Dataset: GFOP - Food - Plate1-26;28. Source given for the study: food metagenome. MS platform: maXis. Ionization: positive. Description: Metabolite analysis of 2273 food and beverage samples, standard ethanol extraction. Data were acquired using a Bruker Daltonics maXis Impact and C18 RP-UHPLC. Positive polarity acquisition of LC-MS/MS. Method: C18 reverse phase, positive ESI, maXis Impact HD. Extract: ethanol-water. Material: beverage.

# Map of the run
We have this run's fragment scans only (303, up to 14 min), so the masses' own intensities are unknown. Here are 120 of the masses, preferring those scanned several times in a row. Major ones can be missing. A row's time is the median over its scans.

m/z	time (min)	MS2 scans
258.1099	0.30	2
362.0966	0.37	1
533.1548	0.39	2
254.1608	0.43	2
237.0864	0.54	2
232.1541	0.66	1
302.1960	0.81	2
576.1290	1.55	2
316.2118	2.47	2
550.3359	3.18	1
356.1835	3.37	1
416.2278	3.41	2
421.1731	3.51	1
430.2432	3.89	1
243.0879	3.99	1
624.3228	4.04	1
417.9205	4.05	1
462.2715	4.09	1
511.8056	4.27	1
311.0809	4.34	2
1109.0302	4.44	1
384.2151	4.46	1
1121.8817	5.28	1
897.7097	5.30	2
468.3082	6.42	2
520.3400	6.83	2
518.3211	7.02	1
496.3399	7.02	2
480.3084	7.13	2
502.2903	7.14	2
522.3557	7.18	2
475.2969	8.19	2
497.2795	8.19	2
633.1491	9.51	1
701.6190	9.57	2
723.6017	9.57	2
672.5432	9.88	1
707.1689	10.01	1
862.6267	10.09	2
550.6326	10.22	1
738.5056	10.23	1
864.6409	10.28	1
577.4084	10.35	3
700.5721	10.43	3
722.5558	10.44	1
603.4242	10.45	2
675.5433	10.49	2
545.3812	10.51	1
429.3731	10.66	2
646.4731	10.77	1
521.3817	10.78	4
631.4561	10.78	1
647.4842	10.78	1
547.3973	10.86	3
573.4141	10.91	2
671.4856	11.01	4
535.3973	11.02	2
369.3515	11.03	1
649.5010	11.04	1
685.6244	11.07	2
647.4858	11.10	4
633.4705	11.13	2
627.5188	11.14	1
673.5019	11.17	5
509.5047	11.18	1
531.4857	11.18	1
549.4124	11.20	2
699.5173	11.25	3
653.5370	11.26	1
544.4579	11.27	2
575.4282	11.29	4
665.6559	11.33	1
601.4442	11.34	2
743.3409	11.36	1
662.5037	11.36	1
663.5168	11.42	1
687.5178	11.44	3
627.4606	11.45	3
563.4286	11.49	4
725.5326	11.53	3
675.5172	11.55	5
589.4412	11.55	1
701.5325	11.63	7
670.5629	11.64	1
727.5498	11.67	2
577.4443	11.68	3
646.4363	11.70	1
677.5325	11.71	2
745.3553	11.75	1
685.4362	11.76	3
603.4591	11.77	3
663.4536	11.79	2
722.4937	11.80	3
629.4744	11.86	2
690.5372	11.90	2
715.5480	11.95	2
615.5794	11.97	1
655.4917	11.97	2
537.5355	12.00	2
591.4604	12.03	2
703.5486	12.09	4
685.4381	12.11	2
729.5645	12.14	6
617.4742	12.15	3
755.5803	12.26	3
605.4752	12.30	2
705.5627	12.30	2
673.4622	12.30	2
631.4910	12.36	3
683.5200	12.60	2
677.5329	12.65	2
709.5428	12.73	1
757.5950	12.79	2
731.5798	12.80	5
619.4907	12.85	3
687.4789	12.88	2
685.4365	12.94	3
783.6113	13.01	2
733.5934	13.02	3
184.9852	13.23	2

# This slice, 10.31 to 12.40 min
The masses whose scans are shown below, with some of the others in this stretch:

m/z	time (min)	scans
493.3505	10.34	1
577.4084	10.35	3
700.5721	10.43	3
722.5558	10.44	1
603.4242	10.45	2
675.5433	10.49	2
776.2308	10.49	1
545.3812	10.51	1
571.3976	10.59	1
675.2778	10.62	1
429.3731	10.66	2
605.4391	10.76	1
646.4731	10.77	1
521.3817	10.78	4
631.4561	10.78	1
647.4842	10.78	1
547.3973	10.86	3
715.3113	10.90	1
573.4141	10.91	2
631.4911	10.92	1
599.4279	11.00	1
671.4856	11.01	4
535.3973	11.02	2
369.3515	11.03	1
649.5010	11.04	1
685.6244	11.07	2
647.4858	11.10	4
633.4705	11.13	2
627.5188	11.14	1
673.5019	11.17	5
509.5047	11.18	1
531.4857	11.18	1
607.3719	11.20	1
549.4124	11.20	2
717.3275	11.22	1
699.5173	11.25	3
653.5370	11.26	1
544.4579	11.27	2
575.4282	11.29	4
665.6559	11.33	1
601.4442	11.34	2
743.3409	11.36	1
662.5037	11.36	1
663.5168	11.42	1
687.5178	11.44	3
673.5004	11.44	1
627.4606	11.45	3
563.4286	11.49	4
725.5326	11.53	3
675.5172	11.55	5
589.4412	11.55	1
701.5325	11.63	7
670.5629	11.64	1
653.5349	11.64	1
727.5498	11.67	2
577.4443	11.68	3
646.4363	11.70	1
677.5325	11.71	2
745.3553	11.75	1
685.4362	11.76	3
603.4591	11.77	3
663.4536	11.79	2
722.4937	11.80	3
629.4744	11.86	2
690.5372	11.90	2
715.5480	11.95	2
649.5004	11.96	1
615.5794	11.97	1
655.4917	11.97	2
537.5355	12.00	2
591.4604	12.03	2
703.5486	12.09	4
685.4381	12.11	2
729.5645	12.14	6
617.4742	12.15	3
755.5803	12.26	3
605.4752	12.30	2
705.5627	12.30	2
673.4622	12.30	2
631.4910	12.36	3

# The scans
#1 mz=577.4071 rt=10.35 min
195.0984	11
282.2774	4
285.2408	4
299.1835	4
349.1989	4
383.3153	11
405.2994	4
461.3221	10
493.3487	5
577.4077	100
Best ion formula, uncertain: C32H58NaO7+.
Annotated peaks: 577.4077: precursor | 493.3487: C27H50NaO6+ loss of C5H8O | 461.3221: C26H46NaO5+ | 405.2994: C25H41O4+ | 383.3153: C23H43O4+ | 349.1989: C18H30NaO5+ | 285.2408: C17H33O3+ | 195.0984: C9H16NaO3+

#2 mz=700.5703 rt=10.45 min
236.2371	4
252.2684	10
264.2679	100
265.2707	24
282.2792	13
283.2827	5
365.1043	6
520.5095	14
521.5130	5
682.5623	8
The fragments point to hexosylceramide: HexCer 18:1;O2/16:0, C40H77NO8, [M+H]+.
Annotated peaks: 682.5623: C40H76NO7+ loss of H2O | 520.5095: C34H66NO2+ | 282.2792: C18H36NO+ | 264.2679: C18H34N+ | 252.2684: C17H34N+ | 236.2371: C16H30N+

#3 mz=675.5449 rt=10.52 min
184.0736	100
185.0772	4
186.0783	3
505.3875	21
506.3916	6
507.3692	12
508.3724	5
SM 32:1;O2, C37H75N2O6P, [M+H]+; sphingomyelin by its class-specific fragments.
Annotated peaks: 184.0736: C5H15NO4P+

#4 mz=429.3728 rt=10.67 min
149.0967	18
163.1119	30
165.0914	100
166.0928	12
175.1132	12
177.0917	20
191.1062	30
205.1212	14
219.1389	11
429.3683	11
Ion formula C29H49O2+; adduct and structure open. A better scan would help confirm this.
Ranked candidates for C29H48O2 [M+H]+: Cc1c(C)c2c(c(C)c1O)CCC(C)(C=CCC(C)CCCC(C)CCCC(C)C)O2, p=23% | something else, p=77%
Annotated peaks: 429.3683: precursor | 205.1212: C13H17O2+ | 191.1062: C12H15O2+ | 177.0917: C11H13O2+ | 165.0914: C10H13O2+ | 163.1119: C11H15O+ | 149.0967: C10H13O+

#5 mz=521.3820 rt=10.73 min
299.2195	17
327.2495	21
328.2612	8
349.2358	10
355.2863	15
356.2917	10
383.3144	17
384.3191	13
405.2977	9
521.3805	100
Likely formula C29H54O6 ([M+Na]+, ion C29H54NaO6+).
Annotated peaks: 521.3805: precursor | 405.2977: C23H42NaO4+ | 349.2358: C19H34NaO4+ | 327.2495: C17H36NaO4+ | 299.2195: C15H32NaO4+

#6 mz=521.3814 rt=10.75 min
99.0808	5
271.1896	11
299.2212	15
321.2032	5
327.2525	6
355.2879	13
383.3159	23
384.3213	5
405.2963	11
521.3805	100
Likely formula C29H54O6 ([M+Na]+, ion C29H54NaO6+). Likely class: Glycerolipids.
Annotated peaks: 521.3805: precursor | 405.2963: C23H42NaO4+ | 383.3159: C23H43O4+ | 327.2525: C19H35O4+ | 321.2032: C17H30NaO4+ | 299.2212: C17H31O4+ | 271.1896: C15H27O4+ | 99.0808: C6H11O+

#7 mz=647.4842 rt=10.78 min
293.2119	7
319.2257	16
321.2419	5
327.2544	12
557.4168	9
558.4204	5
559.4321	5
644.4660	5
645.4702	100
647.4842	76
Ranked ion formulas (unconfirmed): C34H67N2O9+, score 0.21. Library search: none.

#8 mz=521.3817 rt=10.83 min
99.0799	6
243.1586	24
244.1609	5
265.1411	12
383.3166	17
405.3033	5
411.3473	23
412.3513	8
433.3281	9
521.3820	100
Best ion formula, uncertain: C29H54NaO6+.
Annotated peaks: 521.3820: precursor | 433.3281: C25H46NaO4+ loss of C4H8O2 | 411.3473: C25H47O4+ | 383.3166: C23H43O4+ | 265.1411: C13H22NaO4+ | 243.1586: C13H23O4+ | 99.0799: C6H11O+

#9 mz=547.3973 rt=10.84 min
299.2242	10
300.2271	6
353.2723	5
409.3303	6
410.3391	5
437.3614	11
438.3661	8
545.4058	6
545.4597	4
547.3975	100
Ion formula C31H56NaO6+; adduct and structure open. Another ion of the same compound would help confirm this.

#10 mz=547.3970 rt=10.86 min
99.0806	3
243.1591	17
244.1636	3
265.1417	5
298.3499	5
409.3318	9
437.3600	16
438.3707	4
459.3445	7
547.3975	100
Best ion formula, uncertain: C31H56NaO6+.
Annotated peaks: 547.3975: precursor | 409.3318: C25H45O4+ | 265.1417: C13H22NaO4+ | 243.1591: C13H23O4+ | 99.0806: C6H11O+

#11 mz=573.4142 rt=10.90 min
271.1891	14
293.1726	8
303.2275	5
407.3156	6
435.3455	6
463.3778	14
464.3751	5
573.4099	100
Best ion formula, uncertain: C33H58NaO6+.
Annotated peaks: 573.4099: precursor | 463.3778: C29H51O4+ | 407.3156: C25H43O4+ | 293.1726: C15H26NaO4+ | 271.1891: C15H27O4+

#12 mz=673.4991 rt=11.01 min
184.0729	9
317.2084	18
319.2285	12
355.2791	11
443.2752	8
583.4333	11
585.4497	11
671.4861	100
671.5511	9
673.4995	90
Best ion formula, uncertain: C39H70NaO7+. A better scan would help confirm this.

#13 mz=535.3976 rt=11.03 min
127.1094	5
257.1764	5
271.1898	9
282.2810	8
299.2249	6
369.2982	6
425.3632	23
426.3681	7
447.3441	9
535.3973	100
Likely formula C30H56O6 ([M+Na]+, ion C30H56NaO6+). A better scan would help confirm this.
Annotated peaks: 535.3973: precursor | 425.3632: C26H49O4+ | 271.1898: C15H27O4+

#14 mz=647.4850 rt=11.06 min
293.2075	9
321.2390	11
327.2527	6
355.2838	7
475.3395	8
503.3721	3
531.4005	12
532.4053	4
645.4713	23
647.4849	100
Best ion formula, uncertain: C37H68NaO7+. A better scan would help confirm this.
Annotated peaks: 647.4849: precursor | 531.4005: C31H56NaO5+ | 503.3721: C29H52NaO5+ | 475.3395: C27H48NaO5+ | 355.2838: C21H39O4+ | 327.2527: C19H35O4+ | 321.2390: C18H34NaO3+ | 293.2075: C16H30NaO3+

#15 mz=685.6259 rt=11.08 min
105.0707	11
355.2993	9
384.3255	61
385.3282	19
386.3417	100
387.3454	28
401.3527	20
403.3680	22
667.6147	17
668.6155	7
Best ion formula, uncertain: C44H81N2O3+.
Ranked candidates for C44H80N2O3 [M+H]+: CCCCCCCCCCCCCCCCCC(=O)NCc1cccc(CNC(=O)CCCCCCCCCCC(O)CCCCCC)c1, p=26% | something else, p=74%
Annotated peaks: 667.6147: C44H79N2O2+ loss of H2O | 403.3680: C26H47N2O+ | 401.3527: C26H45N2O+ | 386.3417: C26H44NO+ | 384.3255: C26H42NO+ | 355.2993: C25H39O+ | 105.0707: C8H9+

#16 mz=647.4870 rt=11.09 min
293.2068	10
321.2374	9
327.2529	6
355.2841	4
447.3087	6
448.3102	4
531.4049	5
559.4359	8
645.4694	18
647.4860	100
Best ion formula, uncertain: C37H68NaO7+. A better scan would help confirm this.

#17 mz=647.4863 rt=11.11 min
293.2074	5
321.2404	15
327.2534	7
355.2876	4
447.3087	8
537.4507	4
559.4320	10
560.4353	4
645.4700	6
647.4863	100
Best ion formula, uncertain: C37H68NaO7+. A better scan would help confirm this.
Annotated peaks: 647.4863: precursor | 559.4320: C33H60NaO5+ loss of C4H8O2 | 447.3087: C25H44NaO5+ | 327.2534: C19H35O4+ | 321.2404: C18H34NaO3+ | 293.2074: C16H30NaO3+

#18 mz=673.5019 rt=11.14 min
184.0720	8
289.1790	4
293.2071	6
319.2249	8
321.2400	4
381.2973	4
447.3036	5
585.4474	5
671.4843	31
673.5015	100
Best ion formula, uncertain: C39H70NaO7+. A better scan would help confirm this.
Annotated peaks: 673.5015: precursor | 585.4474: C35H62NaO5+ loss of C4H8O2 | 381.2973: C21H42NaO4+ | 321.2400: C18H34NaO3+ | 293.2071: C16H30NaO3+ | 289.1790: C18H25O3+

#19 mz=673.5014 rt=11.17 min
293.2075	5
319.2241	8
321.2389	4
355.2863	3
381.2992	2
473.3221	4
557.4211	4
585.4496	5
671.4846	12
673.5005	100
Best ion formula, uncertain: C39H70NaO7+.
Annotated peaks: 673.5005: precursor | 473.3221: C27H46NaO5+ | 381.2992: C23H41O4+ | 321.2389: C18H34NaO3+ | 319.2241: C18H32NaO3+ | 293.2075: C16H30NaO3+

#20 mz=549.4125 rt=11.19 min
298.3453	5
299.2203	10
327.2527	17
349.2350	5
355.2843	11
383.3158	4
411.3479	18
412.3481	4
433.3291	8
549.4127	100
Best ion formula, uncertain: C31H58NaO6+.
Annotated peaks: 549.4127: precursor | 433.3291: C25H46NaO4+ | 411.3479: C25H47O4+ | 383.3158: C23H43O4+ | 355.2843: C21H39O4+ | 349.2350: C19H34NaO4+ | 327.2527: C19H35O4+

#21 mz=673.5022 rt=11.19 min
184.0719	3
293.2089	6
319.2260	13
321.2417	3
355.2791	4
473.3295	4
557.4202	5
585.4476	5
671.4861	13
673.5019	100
Likely formula C39H70O7 ([M+Na]+, ion C39H70NaO7+).

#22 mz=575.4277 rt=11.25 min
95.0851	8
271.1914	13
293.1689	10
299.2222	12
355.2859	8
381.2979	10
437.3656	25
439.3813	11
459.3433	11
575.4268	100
Best ion formula, uncertain: C33H60NaO6+.

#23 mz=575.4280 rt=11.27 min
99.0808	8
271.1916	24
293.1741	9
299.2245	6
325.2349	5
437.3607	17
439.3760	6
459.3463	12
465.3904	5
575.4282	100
Ion formula C33H60NaO6+; adduct and structure open.
Annotated peaks: 575.4282: precursor | 465.3904: C27H54NaO4+ | 325.2349: C17H34NaO4+ | 293.1741: C17H25O4+ | 99.0808: C6H11O+

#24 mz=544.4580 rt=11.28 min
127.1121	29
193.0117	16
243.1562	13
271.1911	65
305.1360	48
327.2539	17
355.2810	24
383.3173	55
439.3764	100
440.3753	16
Ion formula C31H62NO6+; adduct and structure open. A better scan would help confirm this.

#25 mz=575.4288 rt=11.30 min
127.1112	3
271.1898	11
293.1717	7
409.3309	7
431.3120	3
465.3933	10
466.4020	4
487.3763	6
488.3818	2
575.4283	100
Likely formula C33H60O6 ([M+Na]+, ion C33H60NaO6+).
Annotated peaks: 575.4283: precursor | 465.3933: C29H53O4+ | 431.3120: C25H44NaO4+ | 409.3309: C25H45O4+ | 293.1717: C15H26NaO4+ | 271.1898: C15H27O4+ | 127.1112: C8H15O+

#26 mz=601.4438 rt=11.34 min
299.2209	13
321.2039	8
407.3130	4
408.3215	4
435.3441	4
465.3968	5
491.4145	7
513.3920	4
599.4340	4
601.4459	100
Best ion formula, uncertain: C35H62NaO6+.
Annotated peaks: 601.4459: precursor | 435.3441: C25H48NaO4+ | 407.3130: C23H44NaO4+ | 321.2039: C17H30NaO4+ | 299.2209: C17H31O4+

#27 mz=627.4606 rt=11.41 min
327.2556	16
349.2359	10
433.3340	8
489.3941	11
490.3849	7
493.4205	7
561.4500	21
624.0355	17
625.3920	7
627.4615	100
Ion formula C37H64NaO6+; adduct and structure open. A better scan would help confirm this.

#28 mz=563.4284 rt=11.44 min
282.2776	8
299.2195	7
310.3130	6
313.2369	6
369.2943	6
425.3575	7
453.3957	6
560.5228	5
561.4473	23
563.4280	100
Ion formula C32H60NaO6+; adduct and structure open. A better scan would help confirm this.

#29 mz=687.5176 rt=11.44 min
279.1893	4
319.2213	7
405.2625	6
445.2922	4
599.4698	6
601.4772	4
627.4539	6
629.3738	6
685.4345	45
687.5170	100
Best ion formula, uncertain: C40H72NaO7+. A better scan would help confirm this.

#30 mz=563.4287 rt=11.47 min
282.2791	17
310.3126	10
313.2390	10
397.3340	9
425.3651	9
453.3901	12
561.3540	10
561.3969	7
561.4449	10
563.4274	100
Ion formula C32H60NaO6+; adduct and structure open. A better scan would help confirm this.

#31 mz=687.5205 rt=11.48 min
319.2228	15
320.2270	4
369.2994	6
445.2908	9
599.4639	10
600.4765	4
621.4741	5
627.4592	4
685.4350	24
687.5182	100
Best ion formula, uncertain: C40H72NaO7+.
Annotated peaks: 687.5182: precursor | 627.4592: C37H64NaO6+ loss of C3H8O | 621.4741: C37H65O7+ loss of C3H7Na | 600.4765: C38H64O5+• | 445.2908: C25H42NaO5+ | 369.2994: C22H41O4+ | 319.2228: C18H32NaO3+

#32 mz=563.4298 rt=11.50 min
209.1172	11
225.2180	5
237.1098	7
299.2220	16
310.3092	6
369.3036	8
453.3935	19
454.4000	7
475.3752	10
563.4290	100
Best ion formula, uncertain: C32H60NaO6+.
Annotated peaks: 563.4290: precursor | 453.3935: C28H53O4+ | 299.2220: C17H31O4+ | 237.1098: C11H18NaO4+ | 209.1172: C12H17O3+

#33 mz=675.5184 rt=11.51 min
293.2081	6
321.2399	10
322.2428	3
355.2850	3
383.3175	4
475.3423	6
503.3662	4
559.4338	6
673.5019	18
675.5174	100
Best ion formula, uncertain: C39H72NaO7+. A better scan would help confirm this.

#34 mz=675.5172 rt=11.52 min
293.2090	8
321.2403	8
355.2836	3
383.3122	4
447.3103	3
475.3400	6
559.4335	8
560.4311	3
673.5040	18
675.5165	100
Best ion formula, uncertain: C39H72NaO7+.
Annotated peaks: 675.5165: precursor | 559.4335: C33H60NaO5+ | 475.3400: C27H48NaO5+ | 383.3122: C21H44NaO4+ | 355.2836: C21H39O4+ | 321.2403: C18H34NaO3+ | 293.2090: C16H30NaO3+

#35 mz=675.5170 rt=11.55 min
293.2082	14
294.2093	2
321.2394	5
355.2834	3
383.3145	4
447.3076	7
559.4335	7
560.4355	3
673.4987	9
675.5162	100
Best ion formula, uncertain: C39H72NaO7+.
Annotated peaks: 675.5162: precursor | 559.4335: C33H60NaO5+ | 447.3076: C25H44NaO5+ | 355.2834: C21H39O4+ | 321.2394: C18H34NaO3+ | 293.2082: C16H30NaO3+

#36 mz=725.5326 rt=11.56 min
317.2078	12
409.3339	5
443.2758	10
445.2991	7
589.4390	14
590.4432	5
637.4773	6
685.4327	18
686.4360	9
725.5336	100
Best ion formula, uncertain: C43H74NaO7+. A better scan would help confirm this.

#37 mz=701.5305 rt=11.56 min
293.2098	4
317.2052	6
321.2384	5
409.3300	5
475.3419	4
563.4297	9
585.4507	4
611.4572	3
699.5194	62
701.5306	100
Best ion formula, uncertain: C41H74NaO7+. A better scan would help confirm this.

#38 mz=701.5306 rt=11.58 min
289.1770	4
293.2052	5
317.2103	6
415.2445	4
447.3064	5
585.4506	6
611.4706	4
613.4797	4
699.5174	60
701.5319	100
Best ion formula, uncertain: C41H74NaO7+. A better scan would help confirm this.

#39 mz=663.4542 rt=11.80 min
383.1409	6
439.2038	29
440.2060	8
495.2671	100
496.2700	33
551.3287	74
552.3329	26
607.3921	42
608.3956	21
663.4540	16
Tris(2,4-di-tert-butylphenyl)phosphate, C42H63O4P, [M+H]+, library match (level 2). SMILES CC(C)(C)c1ccc(OP(=O)(Oc2ccc(C(C)(C)C)cc2C(C)(C)C)Oc2ccc(C(C)(C)C)cc2C(C)(C)C)c(C(C)(C)C)c1.
Annotated peaks: 663.4540: precursor | 607.3921: C38H56O4P+ loss of C4H8 | 551.3287: C34H48O4P+ | 495.2671: C30H40O4P+ | 439.2038: C26H32O4P+ | 383.1409: C22H24O4P+

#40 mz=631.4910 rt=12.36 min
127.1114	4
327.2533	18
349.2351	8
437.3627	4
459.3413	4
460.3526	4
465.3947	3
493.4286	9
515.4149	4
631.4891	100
Likely formula C37H68O6 ([M+Na]+, ion C37H68NaO6+).
Annotated peaks: 631.4891: precursor | 465.3947: C29H53O4+ | 437.3627: C27H49O4+ | 327.2533: C19H35O4+ | 127.1114: C8H15O+

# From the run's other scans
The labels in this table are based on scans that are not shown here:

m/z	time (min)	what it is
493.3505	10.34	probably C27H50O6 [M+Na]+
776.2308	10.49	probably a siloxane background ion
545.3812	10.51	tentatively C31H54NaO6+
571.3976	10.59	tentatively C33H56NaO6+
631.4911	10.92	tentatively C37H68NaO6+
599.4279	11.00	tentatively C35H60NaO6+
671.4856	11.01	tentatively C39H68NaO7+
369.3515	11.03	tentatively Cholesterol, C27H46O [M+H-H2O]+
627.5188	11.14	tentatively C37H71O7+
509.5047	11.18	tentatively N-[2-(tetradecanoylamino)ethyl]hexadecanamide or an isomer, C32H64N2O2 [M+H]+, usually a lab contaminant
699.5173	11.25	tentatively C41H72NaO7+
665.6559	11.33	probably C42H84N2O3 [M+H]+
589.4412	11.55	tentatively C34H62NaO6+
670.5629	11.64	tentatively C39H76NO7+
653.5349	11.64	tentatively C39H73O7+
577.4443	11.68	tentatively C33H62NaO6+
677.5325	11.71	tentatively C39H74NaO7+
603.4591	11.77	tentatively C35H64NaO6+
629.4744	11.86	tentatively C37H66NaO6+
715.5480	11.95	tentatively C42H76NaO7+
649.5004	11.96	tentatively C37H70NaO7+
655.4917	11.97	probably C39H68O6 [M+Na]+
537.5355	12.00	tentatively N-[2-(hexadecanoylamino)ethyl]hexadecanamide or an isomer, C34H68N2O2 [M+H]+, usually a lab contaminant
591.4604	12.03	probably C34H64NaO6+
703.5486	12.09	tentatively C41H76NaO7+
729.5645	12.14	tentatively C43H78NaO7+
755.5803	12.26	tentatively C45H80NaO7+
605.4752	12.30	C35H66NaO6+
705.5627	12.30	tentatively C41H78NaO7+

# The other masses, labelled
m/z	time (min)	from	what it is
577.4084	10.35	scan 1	tentatively C32H58NaO7+
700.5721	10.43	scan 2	HexCer 18:1;O2/16:0, C40H77NO8 [M+H]+
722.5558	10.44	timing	probably [M+Na]+ of the molecule that gives 700.5721 (HexCer 18:1;O2/16:0)
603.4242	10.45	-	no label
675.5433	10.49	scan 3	SM 32:1;O2, C37H75N2O6P [M+H]+
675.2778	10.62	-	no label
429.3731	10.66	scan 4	probably C29H49O2+
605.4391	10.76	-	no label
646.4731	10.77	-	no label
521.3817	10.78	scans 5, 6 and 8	probably C29H54O6 [M+Na]+
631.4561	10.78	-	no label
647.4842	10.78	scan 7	no label
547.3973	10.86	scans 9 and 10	probably C31H56NaO6+
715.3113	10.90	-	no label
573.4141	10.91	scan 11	tentatively C33H58NaO6+
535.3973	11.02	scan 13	probably C30H56O6 [M+Na]+
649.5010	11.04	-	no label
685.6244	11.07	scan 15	tentatively C44H81N2O3+
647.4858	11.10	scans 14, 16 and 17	tentatively C37H68NaO7+
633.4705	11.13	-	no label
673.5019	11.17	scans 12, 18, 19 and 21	probably C39H70O7 [M+Na]+
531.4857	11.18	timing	probably [M+Na]+ of the molecule that gives 509.5047 (C32H64N2O2), usually a lab contaminant
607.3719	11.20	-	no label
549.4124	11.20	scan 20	tentatively C31H58NaO6+
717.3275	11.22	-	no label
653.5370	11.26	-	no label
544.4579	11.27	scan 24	probably C31H62NO6+
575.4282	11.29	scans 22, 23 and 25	probably C33H60O6 [M+Na]+
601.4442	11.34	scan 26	tentatively C35H62NaO6+
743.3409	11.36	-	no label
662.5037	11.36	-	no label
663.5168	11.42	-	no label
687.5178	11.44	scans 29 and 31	tentatively C40H72NaO7+
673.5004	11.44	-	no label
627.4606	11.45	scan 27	probably C37H64NaO6+
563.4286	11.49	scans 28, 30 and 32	probably C32H60NaO6+
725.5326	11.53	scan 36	tentatively C43H74NaO7+
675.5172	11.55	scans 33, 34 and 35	tentatively C39H72NaO7+
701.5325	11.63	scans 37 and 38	tentatively C41H74NaO7+
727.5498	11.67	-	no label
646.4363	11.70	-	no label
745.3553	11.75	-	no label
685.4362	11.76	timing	probably [M+Na]+ of the molecule that gives 663.4536 (putatively Tris(2,4-di-tert-butylphenyl)phosphate), usually a lab contaminant
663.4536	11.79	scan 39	putatively Tris(2,4-di-tert-butylphenyl)phosphate, C42H63O4P [M+H]+, usually a lab contaminant
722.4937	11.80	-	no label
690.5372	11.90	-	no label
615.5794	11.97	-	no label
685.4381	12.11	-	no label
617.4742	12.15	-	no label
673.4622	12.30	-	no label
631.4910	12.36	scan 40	probably C37H68O6 [M+Na]+

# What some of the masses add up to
- At 10.43 min, 2 masses probably come from one molecule, HexCer 18:1;O2/16:0 (C40H77NO8): 700.5721 [M+H]+ and 722.5558 [M+Na]+.
- At 11.18 min, 2 masses probably come from one molecule, tentatively N-[2-(tetradecanoylamino)ethyl]hexadecanamide or an isomer (C32H64N2O2), usually a lab contaminant: 509.5047 [M+H]+ and 531.4857 [M+Na]+.
- At 11.79 min, 2 masses probably come from one molecule, putatively Tris(2,4-di-tert-butylphenyl)phosphate (C42H63O4P), usually a lab contaminant: 663.4536 [M+H]+ and 685.4362 [M+Na]+.